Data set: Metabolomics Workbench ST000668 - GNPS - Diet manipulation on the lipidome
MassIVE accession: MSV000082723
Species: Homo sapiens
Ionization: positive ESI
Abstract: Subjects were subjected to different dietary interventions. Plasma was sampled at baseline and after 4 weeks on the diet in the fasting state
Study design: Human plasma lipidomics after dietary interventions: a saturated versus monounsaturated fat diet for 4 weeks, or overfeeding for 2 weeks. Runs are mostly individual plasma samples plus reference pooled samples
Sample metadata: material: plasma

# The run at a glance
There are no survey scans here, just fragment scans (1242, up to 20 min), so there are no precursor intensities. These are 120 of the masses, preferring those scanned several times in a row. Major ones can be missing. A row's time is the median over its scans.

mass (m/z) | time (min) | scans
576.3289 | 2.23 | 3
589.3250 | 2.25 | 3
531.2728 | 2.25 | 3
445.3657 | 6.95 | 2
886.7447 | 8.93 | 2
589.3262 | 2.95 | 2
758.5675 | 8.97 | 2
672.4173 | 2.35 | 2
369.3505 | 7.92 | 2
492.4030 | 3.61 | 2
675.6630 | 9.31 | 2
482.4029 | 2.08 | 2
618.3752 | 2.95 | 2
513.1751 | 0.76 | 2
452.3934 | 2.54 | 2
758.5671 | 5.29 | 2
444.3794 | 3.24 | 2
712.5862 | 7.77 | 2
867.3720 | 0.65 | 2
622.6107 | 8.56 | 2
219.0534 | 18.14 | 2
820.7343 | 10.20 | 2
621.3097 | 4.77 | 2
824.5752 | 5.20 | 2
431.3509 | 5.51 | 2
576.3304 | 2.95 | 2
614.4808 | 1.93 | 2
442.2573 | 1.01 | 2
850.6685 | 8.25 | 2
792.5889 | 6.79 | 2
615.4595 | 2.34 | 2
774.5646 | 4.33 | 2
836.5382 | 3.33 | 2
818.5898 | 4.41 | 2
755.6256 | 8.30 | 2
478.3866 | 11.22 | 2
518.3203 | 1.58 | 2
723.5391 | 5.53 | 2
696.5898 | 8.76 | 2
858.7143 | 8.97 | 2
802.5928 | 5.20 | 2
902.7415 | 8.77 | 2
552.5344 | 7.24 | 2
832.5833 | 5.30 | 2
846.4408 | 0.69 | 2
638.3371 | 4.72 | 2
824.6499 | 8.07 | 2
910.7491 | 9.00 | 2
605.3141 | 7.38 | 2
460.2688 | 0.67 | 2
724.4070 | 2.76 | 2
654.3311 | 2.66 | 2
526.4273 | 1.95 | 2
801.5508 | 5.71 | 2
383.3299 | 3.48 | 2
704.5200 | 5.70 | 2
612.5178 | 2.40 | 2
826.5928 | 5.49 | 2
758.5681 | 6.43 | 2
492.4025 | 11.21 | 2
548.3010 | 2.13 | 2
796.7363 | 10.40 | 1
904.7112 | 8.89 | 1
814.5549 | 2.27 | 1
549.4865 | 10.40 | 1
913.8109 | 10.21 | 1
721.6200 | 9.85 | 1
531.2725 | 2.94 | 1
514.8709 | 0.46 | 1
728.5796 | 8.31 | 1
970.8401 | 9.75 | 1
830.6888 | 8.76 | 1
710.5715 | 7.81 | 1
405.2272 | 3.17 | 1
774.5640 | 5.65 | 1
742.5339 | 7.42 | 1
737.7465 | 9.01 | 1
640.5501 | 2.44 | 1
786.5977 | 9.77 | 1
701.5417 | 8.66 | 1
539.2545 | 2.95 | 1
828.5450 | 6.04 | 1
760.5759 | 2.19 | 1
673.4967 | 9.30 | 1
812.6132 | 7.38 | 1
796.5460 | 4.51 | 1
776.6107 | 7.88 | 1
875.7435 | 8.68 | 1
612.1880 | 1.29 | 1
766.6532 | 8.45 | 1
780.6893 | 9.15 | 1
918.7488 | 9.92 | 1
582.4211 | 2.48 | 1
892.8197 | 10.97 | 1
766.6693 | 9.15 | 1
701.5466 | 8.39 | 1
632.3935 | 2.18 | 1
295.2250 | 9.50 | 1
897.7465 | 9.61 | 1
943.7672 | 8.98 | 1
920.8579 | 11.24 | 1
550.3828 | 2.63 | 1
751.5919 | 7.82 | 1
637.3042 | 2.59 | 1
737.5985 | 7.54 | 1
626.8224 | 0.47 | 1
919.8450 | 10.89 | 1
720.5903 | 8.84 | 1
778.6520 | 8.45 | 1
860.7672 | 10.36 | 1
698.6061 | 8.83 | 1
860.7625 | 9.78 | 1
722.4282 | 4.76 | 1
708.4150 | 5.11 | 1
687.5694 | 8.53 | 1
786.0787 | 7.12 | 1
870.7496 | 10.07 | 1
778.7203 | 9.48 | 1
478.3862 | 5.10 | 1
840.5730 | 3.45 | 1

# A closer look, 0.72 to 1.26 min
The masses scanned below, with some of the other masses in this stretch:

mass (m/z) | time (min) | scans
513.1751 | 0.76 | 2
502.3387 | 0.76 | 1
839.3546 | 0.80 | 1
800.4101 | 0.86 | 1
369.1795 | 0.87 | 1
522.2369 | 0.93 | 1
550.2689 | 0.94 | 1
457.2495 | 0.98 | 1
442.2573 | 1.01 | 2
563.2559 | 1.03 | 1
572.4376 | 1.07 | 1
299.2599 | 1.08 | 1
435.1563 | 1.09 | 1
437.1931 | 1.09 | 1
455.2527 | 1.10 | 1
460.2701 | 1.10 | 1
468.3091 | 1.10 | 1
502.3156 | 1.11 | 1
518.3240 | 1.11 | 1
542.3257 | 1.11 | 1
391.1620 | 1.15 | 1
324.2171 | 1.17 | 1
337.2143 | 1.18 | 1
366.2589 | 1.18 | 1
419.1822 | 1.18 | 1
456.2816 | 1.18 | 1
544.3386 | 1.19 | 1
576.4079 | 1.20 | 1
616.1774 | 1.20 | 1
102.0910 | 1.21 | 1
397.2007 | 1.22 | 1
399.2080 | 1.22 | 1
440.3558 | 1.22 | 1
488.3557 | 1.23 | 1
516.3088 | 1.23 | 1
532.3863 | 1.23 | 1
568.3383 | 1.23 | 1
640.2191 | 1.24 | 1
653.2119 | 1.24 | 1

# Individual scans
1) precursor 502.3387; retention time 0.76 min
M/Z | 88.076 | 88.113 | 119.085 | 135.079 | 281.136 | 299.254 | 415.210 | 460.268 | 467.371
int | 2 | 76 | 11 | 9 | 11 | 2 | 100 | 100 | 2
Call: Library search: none. Formula: undetermined. By mass alone: 119.085 C9H11+, 88.113 C5H14N+.

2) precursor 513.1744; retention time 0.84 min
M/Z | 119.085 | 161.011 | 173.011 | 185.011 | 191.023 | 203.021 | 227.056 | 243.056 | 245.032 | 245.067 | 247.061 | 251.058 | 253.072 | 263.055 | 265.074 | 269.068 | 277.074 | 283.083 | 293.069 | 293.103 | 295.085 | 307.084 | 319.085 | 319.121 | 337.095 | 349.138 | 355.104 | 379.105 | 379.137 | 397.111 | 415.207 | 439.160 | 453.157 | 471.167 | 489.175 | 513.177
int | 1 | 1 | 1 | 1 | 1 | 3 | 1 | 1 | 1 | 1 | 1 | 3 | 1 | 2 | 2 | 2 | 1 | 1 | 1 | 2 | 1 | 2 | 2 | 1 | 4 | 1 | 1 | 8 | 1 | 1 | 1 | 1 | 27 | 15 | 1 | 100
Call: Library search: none. Formula: undetermined. Neutral losses: C2H2O to 471.167, C2H4O2 to 453.157.

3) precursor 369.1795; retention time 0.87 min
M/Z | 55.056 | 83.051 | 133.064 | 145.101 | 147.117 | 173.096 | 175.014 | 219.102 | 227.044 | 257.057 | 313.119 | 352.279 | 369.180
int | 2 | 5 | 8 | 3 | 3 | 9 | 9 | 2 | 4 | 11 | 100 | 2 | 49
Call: Ion formula probably C21H25N2O4+. Confidence 0.73.
Peak assignments:
  369.180 C21H25N2O4+ precursor
  313.119 C17H17N2O4+ (C4H8 lost)
  257.057 C13H9N2O4+
  173.096 C12H13O+
  133.064 C9H9O+

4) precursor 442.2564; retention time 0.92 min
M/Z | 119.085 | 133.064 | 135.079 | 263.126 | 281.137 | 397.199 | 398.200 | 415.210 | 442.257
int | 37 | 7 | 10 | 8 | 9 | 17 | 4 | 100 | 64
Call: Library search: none. Formula: undetermined. Neutral losses: C2H7N to 397.199. By mass alone: 119.085 C9H11+.

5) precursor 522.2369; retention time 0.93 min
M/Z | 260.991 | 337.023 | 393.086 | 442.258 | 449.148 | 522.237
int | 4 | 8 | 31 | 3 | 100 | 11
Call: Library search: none. Formula: undetermined.

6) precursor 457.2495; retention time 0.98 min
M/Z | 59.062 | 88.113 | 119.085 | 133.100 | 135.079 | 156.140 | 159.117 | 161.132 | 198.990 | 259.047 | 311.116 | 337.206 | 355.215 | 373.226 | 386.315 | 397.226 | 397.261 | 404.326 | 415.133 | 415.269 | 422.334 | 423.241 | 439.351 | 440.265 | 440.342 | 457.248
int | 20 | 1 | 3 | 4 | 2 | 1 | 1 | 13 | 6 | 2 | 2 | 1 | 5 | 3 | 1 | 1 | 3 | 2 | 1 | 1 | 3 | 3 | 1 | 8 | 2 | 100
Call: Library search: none. Formula: undetermined. By mass alone: 161.132 C12H17+, 119.085 C9H11+.

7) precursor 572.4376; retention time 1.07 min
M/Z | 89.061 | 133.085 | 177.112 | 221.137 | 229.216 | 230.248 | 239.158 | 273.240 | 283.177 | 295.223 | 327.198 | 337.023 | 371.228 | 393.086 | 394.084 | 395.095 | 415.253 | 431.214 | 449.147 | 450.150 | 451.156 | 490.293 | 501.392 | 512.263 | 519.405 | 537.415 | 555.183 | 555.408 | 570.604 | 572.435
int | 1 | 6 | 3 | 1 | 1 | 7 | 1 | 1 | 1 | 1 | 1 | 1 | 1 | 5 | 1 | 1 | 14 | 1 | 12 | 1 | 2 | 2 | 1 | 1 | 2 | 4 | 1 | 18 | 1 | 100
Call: Composition C28H62NO10+; not identified further. Confidence 0.98.
Peak assignments:
  572.435 C28H62NO10+ precursor
  555.408 C28H59O10+ (NH3 lost)
  415.253 C18H39O10+
  371.228 C16H35O9+
  327.198 C14H31O8+
  273.240 C16H33O3+
  230.248 C14H32NO+
  229.216 C14H29O2+
  221.137 C10H21O5+
  177.112 C8H17O4+
  133.085 C6H13O3+

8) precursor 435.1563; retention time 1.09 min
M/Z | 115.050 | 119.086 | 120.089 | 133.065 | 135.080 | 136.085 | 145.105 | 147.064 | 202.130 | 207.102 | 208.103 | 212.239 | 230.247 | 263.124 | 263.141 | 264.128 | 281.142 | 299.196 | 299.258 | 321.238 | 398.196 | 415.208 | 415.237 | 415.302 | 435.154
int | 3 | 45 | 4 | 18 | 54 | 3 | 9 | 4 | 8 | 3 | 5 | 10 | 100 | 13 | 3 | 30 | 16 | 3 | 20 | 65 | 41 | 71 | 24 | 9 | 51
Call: Ion formula probably C22H28O7P+. May be an in-source fragment. Some main peaks are unassigned, so the spectrum may be mixed.

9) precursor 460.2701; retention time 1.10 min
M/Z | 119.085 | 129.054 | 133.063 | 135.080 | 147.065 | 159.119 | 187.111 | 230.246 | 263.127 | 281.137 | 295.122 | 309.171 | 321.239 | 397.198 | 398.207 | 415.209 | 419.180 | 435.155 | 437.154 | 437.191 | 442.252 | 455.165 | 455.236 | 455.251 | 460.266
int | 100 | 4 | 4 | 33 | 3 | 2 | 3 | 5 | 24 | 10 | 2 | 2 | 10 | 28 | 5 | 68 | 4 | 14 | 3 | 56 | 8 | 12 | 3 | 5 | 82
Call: Ion formula probably C26H38NO6+. May be an in-source fragment. Confidence 0.84.
Peak assignments:
  460.266 C26H38NO6+ precursor
  415.209 C24H31O6+ (C2H7N lost)
  397.198 C24H29O5+
  281.137 C15H21O5+
  263.127 C15H19O4+
  230.246 C14H32NO+
  135.080 C9H11O+
  119.085 C9H11+

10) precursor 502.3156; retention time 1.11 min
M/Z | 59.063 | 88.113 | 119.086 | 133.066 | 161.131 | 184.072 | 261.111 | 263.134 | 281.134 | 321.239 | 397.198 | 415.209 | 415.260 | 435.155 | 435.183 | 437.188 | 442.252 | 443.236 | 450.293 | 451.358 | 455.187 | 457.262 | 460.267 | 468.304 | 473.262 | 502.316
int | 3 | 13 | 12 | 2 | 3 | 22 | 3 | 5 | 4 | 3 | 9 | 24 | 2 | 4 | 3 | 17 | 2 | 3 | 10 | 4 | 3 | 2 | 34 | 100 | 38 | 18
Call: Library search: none. Formula: undetermined. Neutral losses: C3H6 to 460.267. By mass alone: 119.086 C9H11+, 88.113 C5H14N+.

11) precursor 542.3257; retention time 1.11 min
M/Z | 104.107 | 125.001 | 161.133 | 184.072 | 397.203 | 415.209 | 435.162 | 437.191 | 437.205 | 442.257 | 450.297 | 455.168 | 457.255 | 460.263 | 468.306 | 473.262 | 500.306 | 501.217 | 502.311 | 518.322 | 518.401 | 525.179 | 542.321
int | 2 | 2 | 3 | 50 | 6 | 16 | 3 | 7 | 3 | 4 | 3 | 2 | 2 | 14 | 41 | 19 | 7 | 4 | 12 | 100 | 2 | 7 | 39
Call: Composition C28H49NO7P+; not identified further.

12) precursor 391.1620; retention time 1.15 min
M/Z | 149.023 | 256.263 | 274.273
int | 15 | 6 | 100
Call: Ion formula probably C21H24N2NaO4+. This scan alone may not settle the call. Some main peaks are unassigned, so the spectrum may be mixed.

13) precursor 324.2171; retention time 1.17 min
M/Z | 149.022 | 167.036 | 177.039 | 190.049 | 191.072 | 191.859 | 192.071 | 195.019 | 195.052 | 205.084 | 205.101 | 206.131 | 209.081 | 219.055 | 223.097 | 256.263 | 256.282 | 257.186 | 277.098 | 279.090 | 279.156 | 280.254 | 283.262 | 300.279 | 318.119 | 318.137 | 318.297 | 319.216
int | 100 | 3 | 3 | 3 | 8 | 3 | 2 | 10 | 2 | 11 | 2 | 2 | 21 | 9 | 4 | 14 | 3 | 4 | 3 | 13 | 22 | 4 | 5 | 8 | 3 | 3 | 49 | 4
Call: Ion formula probably C18H30NO4+. Some main peaks are unassigned, so the spectrum may be mixed.

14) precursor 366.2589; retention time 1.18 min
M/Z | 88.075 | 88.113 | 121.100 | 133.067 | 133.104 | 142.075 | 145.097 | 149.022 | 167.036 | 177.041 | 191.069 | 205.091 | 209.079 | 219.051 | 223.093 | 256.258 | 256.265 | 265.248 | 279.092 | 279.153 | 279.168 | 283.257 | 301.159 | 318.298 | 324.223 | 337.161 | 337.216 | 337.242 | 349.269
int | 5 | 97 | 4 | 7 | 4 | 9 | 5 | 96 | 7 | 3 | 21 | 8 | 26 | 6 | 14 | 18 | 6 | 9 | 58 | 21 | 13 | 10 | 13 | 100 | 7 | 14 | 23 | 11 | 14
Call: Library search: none. Formula: undetermined. By mass alone: 88.113 C5H14N+, 88.075 C4H10NO+.

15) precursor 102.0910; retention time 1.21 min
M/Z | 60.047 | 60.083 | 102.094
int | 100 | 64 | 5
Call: Ion formula probably C5H12NO+. Some main peaks are unassigned, so the spectrum may be mixed.

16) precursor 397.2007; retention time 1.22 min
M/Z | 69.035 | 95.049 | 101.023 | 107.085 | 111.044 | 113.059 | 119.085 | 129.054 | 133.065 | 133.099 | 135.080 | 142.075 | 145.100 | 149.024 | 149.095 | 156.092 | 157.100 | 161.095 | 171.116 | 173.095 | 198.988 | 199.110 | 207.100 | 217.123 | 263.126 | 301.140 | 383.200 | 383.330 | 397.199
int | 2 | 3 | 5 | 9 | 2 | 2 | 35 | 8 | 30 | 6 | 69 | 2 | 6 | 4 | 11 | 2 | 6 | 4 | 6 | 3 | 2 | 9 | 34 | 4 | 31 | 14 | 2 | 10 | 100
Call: Ion formula probably C24H29O5+. Confidence 0.58.
Peak assignments:
  397.199 C24H29O5+ precursor
  263.126 C15H19O4+
  217.123 C14H17O2+
  207.100 C12H15O3+
  199.110 C14H15O+
  173.095 C12H13O+
  171.116 C13H15+
  161.095 C11H13O+
  157.100 C12H13+
  149.095 C10H13O+
  145.100 C11H13+
  135.080 C9H11O+
  133.065 C9H9O+
  129.054 C6H9O3+
  119.085 C9H11+
  107.085 C8H11+
  101.023 C4H5O3+
  95.049 C6H7O+
Possible structures for C24H30O6 [M+H-H2O]+ (probability):
  0.10 Dimethyldibenzylidene sorbitol, Cc1ccc(C2OC3COC(c4ccc(C)c(C)c4)OC3C(C(O)CO)O2)cc1C
  0.03 Cc1cc(C)cc(C2OC3COC(c4cc(C)cc(C)c4)OC3C(C(O)CO)O2)c1
  0.87 something else

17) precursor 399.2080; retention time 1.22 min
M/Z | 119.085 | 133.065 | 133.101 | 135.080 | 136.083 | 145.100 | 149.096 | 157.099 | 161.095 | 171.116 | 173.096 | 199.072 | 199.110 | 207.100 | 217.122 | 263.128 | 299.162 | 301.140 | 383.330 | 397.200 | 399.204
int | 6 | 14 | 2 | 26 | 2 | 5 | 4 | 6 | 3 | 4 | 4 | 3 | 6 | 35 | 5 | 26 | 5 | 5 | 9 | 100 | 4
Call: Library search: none. Formula: undetermined. By mass alone: 145.100 C11H13+, 119.085 C9H11+.

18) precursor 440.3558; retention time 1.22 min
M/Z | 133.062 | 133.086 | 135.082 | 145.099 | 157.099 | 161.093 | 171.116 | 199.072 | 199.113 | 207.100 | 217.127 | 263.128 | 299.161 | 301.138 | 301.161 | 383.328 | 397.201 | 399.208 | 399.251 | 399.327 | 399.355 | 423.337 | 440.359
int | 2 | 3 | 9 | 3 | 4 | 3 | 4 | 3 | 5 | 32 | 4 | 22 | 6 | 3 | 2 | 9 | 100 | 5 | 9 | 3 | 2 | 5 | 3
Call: Composition C22H50NO7+; not identified further. This scan alone may not settle the call. Some main peaks are unassigned, so the spectrum may be mixed.

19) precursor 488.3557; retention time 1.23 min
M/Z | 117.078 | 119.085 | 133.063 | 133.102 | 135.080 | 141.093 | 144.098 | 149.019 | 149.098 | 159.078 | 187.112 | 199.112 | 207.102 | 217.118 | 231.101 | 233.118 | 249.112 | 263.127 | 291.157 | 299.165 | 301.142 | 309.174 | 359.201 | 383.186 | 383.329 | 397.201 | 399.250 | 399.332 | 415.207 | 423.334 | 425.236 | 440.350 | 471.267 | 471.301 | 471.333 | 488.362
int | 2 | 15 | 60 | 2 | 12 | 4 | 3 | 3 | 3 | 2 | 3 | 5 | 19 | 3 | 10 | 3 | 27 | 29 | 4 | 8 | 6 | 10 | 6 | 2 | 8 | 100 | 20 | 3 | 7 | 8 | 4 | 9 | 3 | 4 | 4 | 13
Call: Ion formula probably C26H50NO7+. This spectrum alone may not be enough to confirm it. Confidence 0.58.
Peak assignments:
  488.362 C26H50NO7+ precursor
  471.333 C26H47O7+ (NH3 lost)
  263.127 C15H19O4+
  249.112 C14H17O4+
  231.101 C14H15O3+
  207.102 C12H15O3+
  199.112 C14H15O+
  135.080 C9H11O+
  133.063 C9H9O+
  119.085 C9H11+
Possible structures for C26H46O7 [M+NH4]+ (probability):
  0.40 CC(C)(C)CC(C)(C)c1ccc(OCCOCCOCCOCCOCCOCCO)cc1
  0.60 something else

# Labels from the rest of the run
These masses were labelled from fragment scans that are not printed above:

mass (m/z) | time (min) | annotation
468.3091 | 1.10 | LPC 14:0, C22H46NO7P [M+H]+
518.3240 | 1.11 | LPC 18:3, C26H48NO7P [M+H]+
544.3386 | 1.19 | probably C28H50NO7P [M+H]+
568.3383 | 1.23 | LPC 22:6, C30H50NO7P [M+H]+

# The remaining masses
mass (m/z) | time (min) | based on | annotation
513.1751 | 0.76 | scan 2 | unlabelled
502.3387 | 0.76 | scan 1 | unlabelled
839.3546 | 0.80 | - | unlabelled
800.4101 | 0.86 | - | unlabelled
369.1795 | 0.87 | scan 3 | tentatively C21H25N2O4+
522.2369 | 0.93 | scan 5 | unlabelled
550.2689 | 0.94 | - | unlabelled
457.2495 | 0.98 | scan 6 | unlabelled
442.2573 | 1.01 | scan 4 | unlabelled
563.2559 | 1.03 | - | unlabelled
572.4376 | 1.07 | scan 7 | C28H62NO10+
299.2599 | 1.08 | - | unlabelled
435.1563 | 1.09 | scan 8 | tentatively C22H28O7P+ (the spectrum may be mixed)
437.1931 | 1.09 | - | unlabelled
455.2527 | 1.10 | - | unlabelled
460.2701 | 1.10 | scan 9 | tentatively C26H38NO6+
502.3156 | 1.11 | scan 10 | unlabelled
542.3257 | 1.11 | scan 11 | probably C28H49NO7P+
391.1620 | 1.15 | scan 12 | tentatively C21H24N2NaO4+ (the spectrum may be mixed)
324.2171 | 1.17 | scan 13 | tentatively C18H30NO4+ (the spectrum may be mixed)
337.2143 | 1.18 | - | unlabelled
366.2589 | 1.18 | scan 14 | unlabelled
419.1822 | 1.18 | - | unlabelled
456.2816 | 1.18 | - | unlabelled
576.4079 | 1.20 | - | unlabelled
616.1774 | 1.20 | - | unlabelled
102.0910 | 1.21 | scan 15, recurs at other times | tentatively C5H12NO+ (the spectrum may be mixed) (perhaps background, or a peak's tail)
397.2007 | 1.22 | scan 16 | tentatively C24H29O5+
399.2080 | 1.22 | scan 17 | unlabelled
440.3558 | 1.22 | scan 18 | probably C22H50NO7+ (the spectrum may be mixed)
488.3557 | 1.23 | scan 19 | tentatively C26H50NO7+
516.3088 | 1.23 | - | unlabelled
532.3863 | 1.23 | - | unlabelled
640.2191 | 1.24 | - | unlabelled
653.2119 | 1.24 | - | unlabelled